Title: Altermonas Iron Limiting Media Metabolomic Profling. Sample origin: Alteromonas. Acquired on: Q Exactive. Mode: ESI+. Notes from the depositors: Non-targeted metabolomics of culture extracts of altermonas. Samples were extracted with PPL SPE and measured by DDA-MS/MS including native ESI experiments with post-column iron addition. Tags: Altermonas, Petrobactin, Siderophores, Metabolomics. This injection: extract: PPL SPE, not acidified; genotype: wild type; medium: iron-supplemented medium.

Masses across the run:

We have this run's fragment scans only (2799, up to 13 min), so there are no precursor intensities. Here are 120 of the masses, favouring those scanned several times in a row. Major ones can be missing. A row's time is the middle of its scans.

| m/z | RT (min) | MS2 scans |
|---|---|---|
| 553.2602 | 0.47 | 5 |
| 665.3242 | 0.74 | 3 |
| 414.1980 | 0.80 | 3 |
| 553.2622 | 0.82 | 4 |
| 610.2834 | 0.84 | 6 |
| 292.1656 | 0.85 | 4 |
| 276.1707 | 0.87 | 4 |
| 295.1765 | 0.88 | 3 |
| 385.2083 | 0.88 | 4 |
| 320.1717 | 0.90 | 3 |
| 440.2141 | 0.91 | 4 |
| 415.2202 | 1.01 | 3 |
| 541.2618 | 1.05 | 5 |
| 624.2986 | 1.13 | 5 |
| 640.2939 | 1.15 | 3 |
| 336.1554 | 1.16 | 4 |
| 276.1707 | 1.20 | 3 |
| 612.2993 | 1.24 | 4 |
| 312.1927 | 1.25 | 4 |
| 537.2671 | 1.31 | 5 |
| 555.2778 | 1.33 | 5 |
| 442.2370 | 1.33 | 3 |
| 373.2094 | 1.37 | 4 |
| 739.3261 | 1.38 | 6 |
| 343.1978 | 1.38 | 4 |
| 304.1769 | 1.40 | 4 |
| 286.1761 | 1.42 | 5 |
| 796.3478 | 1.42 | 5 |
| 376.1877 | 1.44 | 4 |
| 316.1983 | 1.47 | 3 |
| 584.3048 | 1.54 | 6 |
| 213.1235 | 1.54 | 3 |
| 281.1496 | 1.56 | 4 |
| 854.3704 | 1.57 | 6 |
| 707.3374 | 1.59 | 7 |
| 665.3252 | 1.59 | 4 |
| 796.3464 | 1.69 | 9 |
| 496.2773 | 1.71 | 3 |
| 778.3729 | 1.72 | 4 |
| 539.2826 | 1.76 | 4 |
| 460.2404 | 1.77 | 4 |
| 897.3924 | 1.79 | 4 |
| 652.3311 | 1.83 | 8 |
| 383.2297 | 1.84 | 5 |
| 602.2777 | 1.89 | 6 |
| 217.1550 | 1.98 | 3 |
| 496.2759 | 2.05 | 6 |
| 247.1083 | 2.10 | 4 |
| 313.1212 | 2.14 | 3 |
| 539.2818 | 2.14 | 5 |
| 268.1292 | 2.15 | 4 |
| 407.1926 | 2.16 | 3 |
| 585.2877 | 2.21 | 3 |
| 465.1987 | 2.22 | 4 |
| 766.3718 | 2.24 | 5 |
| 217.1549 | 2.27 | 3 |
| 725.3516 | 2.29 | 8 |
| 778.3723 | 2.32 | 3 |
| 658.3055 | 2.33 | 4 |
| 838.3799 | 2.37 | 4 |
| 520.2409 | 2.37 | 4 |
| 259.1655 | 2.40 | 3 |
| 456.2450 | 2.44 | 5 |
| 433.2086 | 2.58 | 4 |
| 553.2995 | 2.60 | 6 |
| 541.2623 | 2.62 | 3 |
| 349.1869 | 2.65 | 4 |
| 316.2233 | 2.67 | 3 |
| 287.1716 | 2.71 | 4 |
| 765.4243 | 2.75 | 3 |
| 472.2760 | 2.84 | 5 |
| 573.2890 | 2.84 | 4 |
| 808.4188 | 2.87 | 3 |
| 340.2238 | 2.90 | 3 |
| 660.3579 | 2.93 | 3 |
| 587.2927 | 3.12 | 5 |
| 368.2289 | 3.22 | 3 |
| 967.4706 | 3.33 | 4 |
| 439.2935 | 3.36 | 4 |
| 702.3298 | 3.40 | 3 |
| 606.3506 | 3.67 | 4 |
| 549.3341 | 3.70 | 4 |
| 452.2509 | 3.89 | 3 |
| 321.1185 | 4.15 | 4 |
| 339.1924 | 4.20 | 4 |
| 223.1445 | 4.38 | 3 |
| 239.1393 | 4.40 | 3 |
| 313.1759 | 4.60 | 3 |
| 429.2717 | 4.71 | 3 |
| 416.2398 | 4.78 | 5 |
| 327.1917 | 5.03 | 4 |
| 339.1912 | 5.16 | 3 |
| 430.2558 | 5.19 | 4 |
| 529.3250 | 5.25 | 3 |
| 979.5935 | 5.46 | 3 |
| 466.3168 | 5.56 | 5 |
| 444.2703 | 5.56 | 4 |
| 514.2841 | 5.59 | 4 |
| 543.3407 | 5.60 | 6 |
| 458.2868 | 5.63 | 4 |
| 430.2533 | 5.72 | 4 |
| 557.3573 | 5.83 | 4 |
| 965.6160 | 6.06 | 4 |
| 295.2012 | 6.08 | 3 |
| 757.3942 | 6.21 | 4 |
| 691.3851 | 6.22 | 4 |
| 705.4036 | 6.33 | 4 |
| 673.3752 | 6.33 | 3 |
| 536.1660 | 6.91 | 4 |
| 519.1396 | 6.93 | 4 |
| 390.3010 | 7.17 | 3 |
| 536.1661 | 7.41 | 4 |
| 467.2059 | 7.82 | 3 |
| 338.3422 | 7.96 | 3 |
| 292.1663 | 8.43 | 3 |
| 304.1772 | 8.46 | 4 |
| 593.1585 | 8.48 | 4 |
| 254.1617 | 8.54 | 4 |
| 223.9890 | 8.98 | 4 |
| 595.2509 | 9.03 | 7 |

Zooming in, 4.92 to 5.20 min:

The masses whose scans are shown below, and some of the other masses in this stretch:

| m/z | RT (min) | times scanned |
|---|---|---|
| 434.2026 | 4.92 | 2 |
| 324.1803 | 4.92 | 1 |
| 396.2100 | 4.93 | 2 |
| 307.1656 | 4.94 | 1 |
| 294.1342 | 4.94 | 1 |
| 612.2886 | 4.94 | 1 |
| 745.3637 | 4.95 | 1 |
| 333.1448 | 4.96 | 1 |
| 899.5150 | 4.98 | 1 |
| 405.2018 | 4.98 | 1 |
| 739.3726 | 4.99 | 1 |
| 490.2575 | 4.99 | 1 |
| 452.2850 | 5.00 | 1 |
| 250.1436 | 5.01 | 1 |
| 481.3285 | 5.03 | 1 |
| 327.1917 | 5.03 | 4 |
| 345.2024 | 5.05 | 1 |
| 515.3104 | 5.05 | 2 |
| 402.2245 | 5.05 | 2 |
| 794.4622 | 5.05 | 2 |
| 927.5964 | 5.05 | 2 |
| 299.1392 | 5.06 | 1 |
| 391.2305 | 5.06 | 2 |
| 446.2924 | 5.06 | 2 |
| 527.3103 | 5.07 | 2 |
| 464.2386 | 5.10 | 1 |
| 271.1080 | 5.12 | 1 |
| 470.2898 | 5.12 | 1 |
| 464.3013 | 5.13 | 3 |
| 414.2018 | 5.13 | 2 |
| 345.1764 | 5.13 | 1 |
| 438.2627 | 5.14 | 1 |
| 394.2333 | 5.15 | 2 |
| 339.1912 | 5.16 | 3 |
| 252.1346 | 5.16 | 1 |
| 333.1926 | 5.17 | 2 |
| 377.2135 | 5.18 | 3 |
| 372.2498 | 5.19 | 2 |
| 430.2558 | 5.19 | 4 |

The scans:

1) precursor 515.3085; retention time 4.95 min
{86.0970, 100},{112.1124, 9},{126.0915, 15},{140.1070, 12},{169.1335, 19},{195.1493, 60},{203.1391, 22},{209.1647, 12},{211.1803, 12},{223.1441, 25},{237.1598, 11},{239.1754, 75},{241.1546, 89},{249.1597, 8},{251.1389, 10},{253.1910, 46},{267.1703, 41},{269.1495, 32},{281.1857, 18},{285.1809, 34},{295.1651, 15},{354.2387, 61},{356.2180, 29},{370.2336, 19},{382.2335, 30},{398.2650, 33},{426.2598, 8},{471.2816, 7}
By mass alone: 126.0915 C7H12NO+, 112.1124 C7H14N+, 86.0970 C5H12N+. Often a marker: 86.0970 (leucine or isoleucine immonium); isomers are possible. Formula candidates: C24H43N4O8+, score 0.08.

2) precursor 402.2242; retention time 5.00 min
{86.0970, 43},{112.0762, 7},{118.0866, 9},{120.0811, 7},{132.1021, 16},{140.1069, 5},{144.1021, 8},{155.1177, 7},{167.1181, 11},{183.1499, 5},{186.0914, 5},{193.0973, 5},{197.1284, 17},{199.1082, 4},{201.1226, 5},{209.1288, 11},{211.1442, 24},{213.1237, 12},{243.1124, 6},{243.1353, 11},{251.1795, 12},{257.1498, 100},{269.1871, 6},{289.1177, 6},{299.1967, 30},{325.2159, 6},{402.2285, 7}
By mass alone: 144.1021 C7H14NO2+, 120.0811 C8H10N+, 118.0866 C5H12NO2+, 112.0762 C6H10NO+, 86.0970 C5H12N+. Often a marker: 86.0970 (leucine or isoleucine immonium); isomers are possible. Formula candidates: C18H32N3O7+, score 0.30.

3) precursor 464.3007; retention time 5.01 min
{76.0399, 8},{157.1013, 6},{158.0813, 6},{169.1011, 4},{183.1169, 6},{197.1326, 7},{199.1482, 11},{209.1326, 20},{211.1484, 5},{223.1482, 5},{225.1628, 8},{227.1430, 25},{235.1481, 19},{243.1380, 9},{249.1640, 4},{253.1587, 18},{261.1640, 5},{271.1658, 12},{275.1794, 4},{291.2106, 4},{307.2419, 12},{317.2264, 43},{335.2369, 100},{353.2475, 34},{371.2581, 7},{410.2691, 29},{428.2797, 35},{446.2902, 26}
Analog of glycocholic acid (CC(CCC(=O)NCC(=O)O)C1CCC2C3C(O)CC4CC(O)CCC4(C)C3CC(O)C12C); mass difference -2.0157, -H2. 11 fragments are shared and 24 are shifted. Formula C26H41NO6, [M+H]+. Likely change: two fewer hydrogens (one more ring or double bond). The scaffold is a hypothesis.

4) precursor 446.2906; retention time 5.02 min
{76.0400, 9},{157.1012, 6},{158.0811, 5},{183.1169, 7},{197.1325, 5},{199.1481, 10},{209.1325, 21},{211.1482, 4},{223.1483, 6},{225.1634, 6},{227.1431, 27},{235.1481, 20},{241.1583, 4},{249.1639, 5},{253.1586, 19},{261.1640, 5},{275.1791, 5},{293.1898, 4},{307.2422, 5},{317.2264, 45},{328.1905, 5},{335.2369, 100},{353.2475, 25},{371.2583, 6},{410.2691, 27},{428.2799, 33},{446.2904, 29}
Comes out with scan 3, and the two masses fit one molecule, C26H41NO6, as [M+H]+ there and [M+H-H2O]+ here. That would make the ion C26H40NO5+.

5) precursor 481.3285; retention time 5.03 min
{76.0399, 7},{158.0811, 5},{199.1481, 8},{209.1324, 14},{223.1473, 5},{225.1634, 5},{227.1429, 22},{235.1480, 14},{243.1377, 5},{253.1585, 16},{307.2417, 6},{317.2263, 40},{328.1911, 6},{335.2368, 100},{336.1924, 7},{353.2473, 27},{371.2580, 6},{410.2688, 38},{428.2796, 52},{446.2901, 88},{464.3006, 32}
Neutral losses: NH3 to 464.3006, H2O + NH3 to 446.2901. [M+NH4]+ of C26H41NO6; best candidate, uncertain: 7-oxo-glycodeoxycholate, CC(CCC(=O)NCC(=O)O)C1CCC2C3C(=O)CC4CC(O)CCC4(C)C3CC(O)C12C.
Chance of each structure for C26H41NO6 [M+NH4]+: 0.61 7-oxo-glycodeoxycholate, CC(CCC(=O)NCC(=O)O)C1CCC2C3C(=O)CC4CC(O)CCC4(C)C3CC(O)C12C | 0.39 none of these

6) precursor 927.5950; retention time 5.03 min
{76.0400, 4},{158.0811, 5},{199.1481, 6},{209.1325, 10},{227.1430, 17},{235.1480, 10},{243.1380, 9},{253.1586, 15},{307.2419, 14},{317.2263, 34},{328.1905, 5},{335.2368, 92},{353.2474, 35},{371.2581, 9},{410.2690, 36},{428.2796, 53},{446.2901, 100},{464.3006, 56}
Comes out with scan 5, and the two masses fit one molecule, C26H41NO6, as [M+NH4]+ there and [2M+H]+ here. That would make the ion C52H83N2O12+.

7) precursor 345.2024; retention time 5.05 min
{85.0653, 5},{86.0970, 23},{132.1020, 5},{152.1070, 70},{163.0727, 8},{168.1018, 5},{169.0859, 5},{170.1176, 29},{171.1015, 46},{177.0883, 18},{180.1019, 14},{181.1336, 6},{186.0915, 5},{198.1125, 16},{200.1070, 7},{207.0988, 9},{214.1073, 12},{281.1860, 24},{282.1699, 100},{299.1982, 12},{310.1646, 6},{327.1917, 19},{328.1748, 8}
Composition C16H29N2O6+; not identified further. This ion alone may not settle the call.

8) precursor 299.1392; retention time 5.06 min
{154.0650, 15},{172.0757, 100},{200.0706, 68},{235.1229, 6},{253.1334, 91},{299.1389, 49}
C17H19N2O3+; most likely C17H18N2O3 as [M+H]+. No structure assigned. Likely class: Carboxylic acids and derivatives.
Chance of each structure for C17H18N2O3 [M+H]+: 0.13 CC(C)C(NC(=O)c1cccc(-c2ccccc2)n1)C(=O)O (in silico) | 0.87 none of these

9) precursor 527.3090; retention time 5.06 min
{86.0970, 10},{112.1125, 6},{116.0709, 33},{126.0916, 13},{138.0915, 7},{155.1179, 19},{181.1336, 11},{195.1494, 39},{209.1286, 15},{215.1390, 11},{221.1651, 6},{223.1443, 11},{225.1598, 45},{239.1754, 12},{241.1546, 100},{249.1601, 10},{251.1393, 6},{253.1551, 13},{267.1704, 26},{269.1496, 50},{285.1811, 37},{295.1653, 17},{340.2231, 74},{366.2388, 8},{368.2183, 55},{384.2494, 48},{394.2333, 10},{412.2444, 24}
Ion formula probably C25H43N4O8+.

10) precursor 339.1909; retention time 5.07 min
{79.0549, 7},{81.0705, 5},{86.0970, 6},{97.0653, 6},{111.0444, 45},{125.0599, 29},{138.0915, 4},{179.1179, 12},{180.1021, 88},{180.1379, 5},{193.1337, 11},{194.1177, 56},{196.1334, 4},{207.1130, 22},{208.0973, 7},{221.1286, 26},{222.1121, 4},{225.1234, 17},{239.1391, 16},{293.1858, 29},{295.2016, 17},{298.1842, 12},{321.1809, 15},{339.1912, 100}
Neutral losses: H2O to 321.1809, CO2 to 295.2016, CH2O2 to 293.1858, C6H10O4 to 193.1337. C17H27N2O5+; most likely C17H26N2O5 as [M+H]+. No structure assigned.

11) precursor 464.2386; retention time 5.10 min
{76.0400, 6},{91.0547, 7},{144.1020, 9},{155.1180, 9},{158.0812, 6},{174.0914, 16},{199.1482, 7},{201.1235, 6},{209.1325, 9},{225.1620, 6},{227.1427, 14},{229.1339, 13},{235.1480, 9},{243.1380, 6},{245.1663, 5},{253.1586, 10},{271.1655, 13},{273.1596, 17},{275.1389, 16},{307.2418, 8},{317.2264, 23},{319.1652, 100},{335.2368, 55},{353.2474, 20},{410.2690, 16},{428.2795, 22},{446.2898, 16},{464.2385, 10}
By mass alone: 91.0547 C7H7+, 76.0400 C2H6NO2+.

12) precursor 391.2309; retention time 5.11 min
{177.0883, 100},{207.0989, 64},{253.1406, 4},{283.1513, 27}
C15H30N6O6, seen as [M+H]+. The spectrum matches Hexa(methoxymethyl)melamine, COCN(COC)c1nc(N(COC)COC)nc(N(COC)COC)n1 (MSI level 2). Isomers are not excluded.

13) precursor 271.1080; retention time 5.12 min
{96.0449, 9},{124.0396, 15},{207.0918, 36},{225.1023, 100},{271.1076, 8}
Neutral losses: CH2O2 to 225.1023, CH2O2 + H2O to 207.0918. [M+H]+ of C15H14N2O3, probably 3-phenyl-2-(pyridine-2-carbonylamino)propanoic acid, O=C(NC(Cc1ccccc1)C(=O)O)c1ccccn1.
Chance of each structure for C15H14N2O3 [M+H]+: 0.79 3-phenyl-2-(pyridine-2-carbonylamino)propanoic acid, O=C(NC(Cc1ccccc1)C(=O)O)c1ccccn1 | 0.21 none of these

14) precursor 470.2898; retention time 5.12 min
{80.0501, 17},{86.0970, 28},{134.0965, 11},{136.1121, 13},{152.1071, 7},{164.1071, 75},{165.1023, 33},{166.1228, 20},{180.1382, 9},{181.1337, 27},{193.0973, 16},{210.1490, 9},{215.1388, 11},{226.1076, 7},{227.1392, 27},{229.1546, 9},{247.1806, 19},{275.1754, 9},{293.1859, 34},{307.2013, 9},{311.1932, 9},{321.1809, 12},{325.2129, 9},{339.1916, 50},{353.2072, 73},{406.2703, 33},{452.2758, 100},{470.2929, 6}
By mass alone: 136.1121 C9H14N+, 134.0965 C9H12N+, 86.0970 C5H12N+, 80.0501 C5H6N+. Often a marker: 86.0970 (leucine or isoleucine immonium); isomers are possible.

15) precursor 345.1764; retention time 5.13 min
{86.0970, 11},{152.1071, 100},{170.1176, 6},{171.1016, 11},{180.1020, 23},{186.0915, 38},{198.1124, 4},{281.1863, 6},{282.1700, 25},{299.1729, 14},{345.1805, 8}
By mass alone: 86.0970 C5H12N+. Formula candidates: C14H25N4O6+, score 0.39.

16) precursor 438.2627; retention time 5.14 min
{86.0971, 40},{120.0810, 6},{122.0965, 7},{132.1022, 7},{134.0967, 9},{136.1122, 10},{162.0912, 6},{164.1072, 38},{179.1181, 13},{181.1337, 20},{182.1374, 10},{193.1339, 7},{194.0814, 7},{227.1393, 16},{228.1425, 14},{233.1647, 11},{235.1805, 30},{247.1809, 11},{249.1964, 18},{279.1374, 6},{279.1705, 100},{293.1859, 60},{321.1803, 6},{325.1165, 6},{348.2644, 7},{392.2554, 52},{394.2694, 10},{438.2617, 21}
Neutral losses: CH2O2 to 392.2554. C22H36N3O6+; most likely C22H35N3O6 as [M+H]+. No structure assigned.

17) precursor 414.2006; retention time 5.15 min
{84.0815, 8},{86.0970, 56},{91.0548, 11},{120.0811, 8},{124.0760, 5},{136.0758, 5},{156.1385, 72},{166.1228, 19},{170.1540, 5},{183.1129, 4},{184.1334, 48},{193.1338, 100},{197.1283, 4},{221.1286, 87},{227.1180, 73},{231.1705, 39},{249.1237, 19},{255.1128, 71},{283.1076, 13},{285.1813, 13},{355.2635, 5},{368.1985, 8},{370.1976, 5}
C22H28N3O5+; most likely C22H27N3O5 as [M+H]+. No structure assigned.

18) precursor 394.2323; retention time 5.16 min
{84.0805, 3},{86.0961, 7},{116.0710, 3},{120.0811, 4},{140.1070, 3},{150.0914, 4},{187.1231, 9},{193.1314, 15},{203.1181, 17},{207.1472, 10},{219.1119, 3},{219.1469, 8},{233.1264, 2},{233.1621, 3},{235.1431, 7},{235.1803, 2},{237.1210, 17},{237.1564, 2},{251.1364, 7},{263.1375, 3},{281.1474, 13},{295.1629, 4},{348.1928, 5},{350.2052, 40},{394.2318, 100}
Ion formula probably C18H33N3NaO5+.

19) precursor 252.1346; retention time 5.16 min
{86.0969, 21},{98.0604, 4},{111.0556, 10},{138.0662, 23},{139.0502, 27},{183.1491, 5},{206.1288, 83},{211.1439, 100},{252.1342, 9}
Neutral losses: CH2O2 to 206.1288. Ion formula probably C12H18N3O3+.

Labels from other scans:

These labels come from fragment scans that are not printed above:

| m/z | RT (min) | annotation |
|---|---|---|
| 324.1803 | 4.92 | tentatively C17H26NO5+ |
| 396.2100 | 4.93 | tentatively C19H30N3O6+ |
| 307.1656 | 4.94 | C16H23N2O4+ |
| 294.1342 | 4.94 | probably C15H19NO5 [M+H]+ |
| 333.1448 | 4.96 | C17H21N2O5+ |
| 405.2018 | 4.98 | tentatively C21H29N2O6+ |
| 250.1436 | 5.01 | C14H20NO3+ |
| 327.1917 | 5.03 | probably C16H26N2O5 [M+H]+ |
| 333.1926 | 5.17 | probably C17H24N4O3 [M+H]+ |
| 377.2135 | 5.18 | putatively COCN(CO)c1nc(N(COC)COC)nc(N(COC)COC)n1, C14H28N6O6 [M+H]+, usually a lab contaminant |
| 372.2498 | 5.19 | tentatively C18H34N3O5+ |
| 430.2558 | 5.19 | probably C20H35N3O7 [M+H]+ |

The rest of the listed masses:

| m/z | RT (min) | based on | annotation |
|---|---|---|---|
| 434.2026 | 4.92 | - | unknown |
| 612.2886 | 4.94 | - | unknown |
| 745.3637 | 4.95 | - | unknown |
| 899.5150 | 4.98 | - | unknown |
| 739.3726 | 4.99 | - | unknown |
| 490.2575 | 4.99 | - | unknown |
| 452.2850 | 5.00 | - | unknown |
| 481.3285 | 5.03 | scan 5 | tentatively 7-oxo-glycodeoxycholate, C26H41NO6 [M+NH4]+ |
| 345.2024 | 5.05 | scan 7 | probably C16H29N2O6+ |
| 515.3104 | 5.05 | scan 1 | unknown |
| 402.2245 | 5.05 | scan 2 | unknown |
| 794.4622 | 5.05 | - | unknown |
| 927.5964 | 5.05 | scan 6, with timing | probably [2M+H]+ of the molecule that gives 481.3285 (tentatively 7-oxo-glycodeoxycholate) |
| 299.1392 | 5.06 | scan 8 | probably C17H18N2O3 [M+H]+ |
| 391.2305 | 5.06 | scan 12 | putatively Hexa(methoxymethyl)melamine, C15H30N6O6 [M+H]+, usually a lab contaminant |
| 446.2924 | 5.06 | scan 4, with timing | probably [M+H-H2O]+ of the molecule that gives 481.3285 (tentatively 7-oxo-glycodeoxycholate) |
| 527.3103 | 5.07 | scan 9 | tentatively C25H43N4O8+ |
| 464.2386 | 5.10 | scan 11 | unknown |
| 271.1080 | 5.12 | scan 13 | likely 3-phenyl-2-(pyridine-2-carbonylamino)propanoic acid, C15H14N2O3 [M+H]+ |
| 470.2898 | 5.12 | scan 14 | unknown |
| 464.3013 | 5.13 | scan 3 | probably C26H41NO6 [M+H]+ |
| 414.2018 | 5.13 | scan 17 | probably C22H27N3O5 [M+H]+ |
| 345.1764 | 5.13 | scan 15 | unknown |
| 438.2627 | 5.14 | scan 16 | probably C22H35N3O6 [M+H]+ |
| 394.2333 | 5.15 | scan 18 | tentatively C18H33N3NaO5+ |
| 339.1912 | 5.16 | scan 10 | probably C17H26N2O5 [M+H]+ |
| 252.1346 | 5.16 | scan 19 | tentatively C12H18N3O3+ |

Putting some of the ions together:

- At 5.03 min, 3 masses probably come from one molecule, tentatively 7-oxo-glycodeoxycholate (C26H41NO6): 481.3285 [M+NH4]+, 446.2924 [M+H-H2O]+ and 927.5964 [2M+H]+.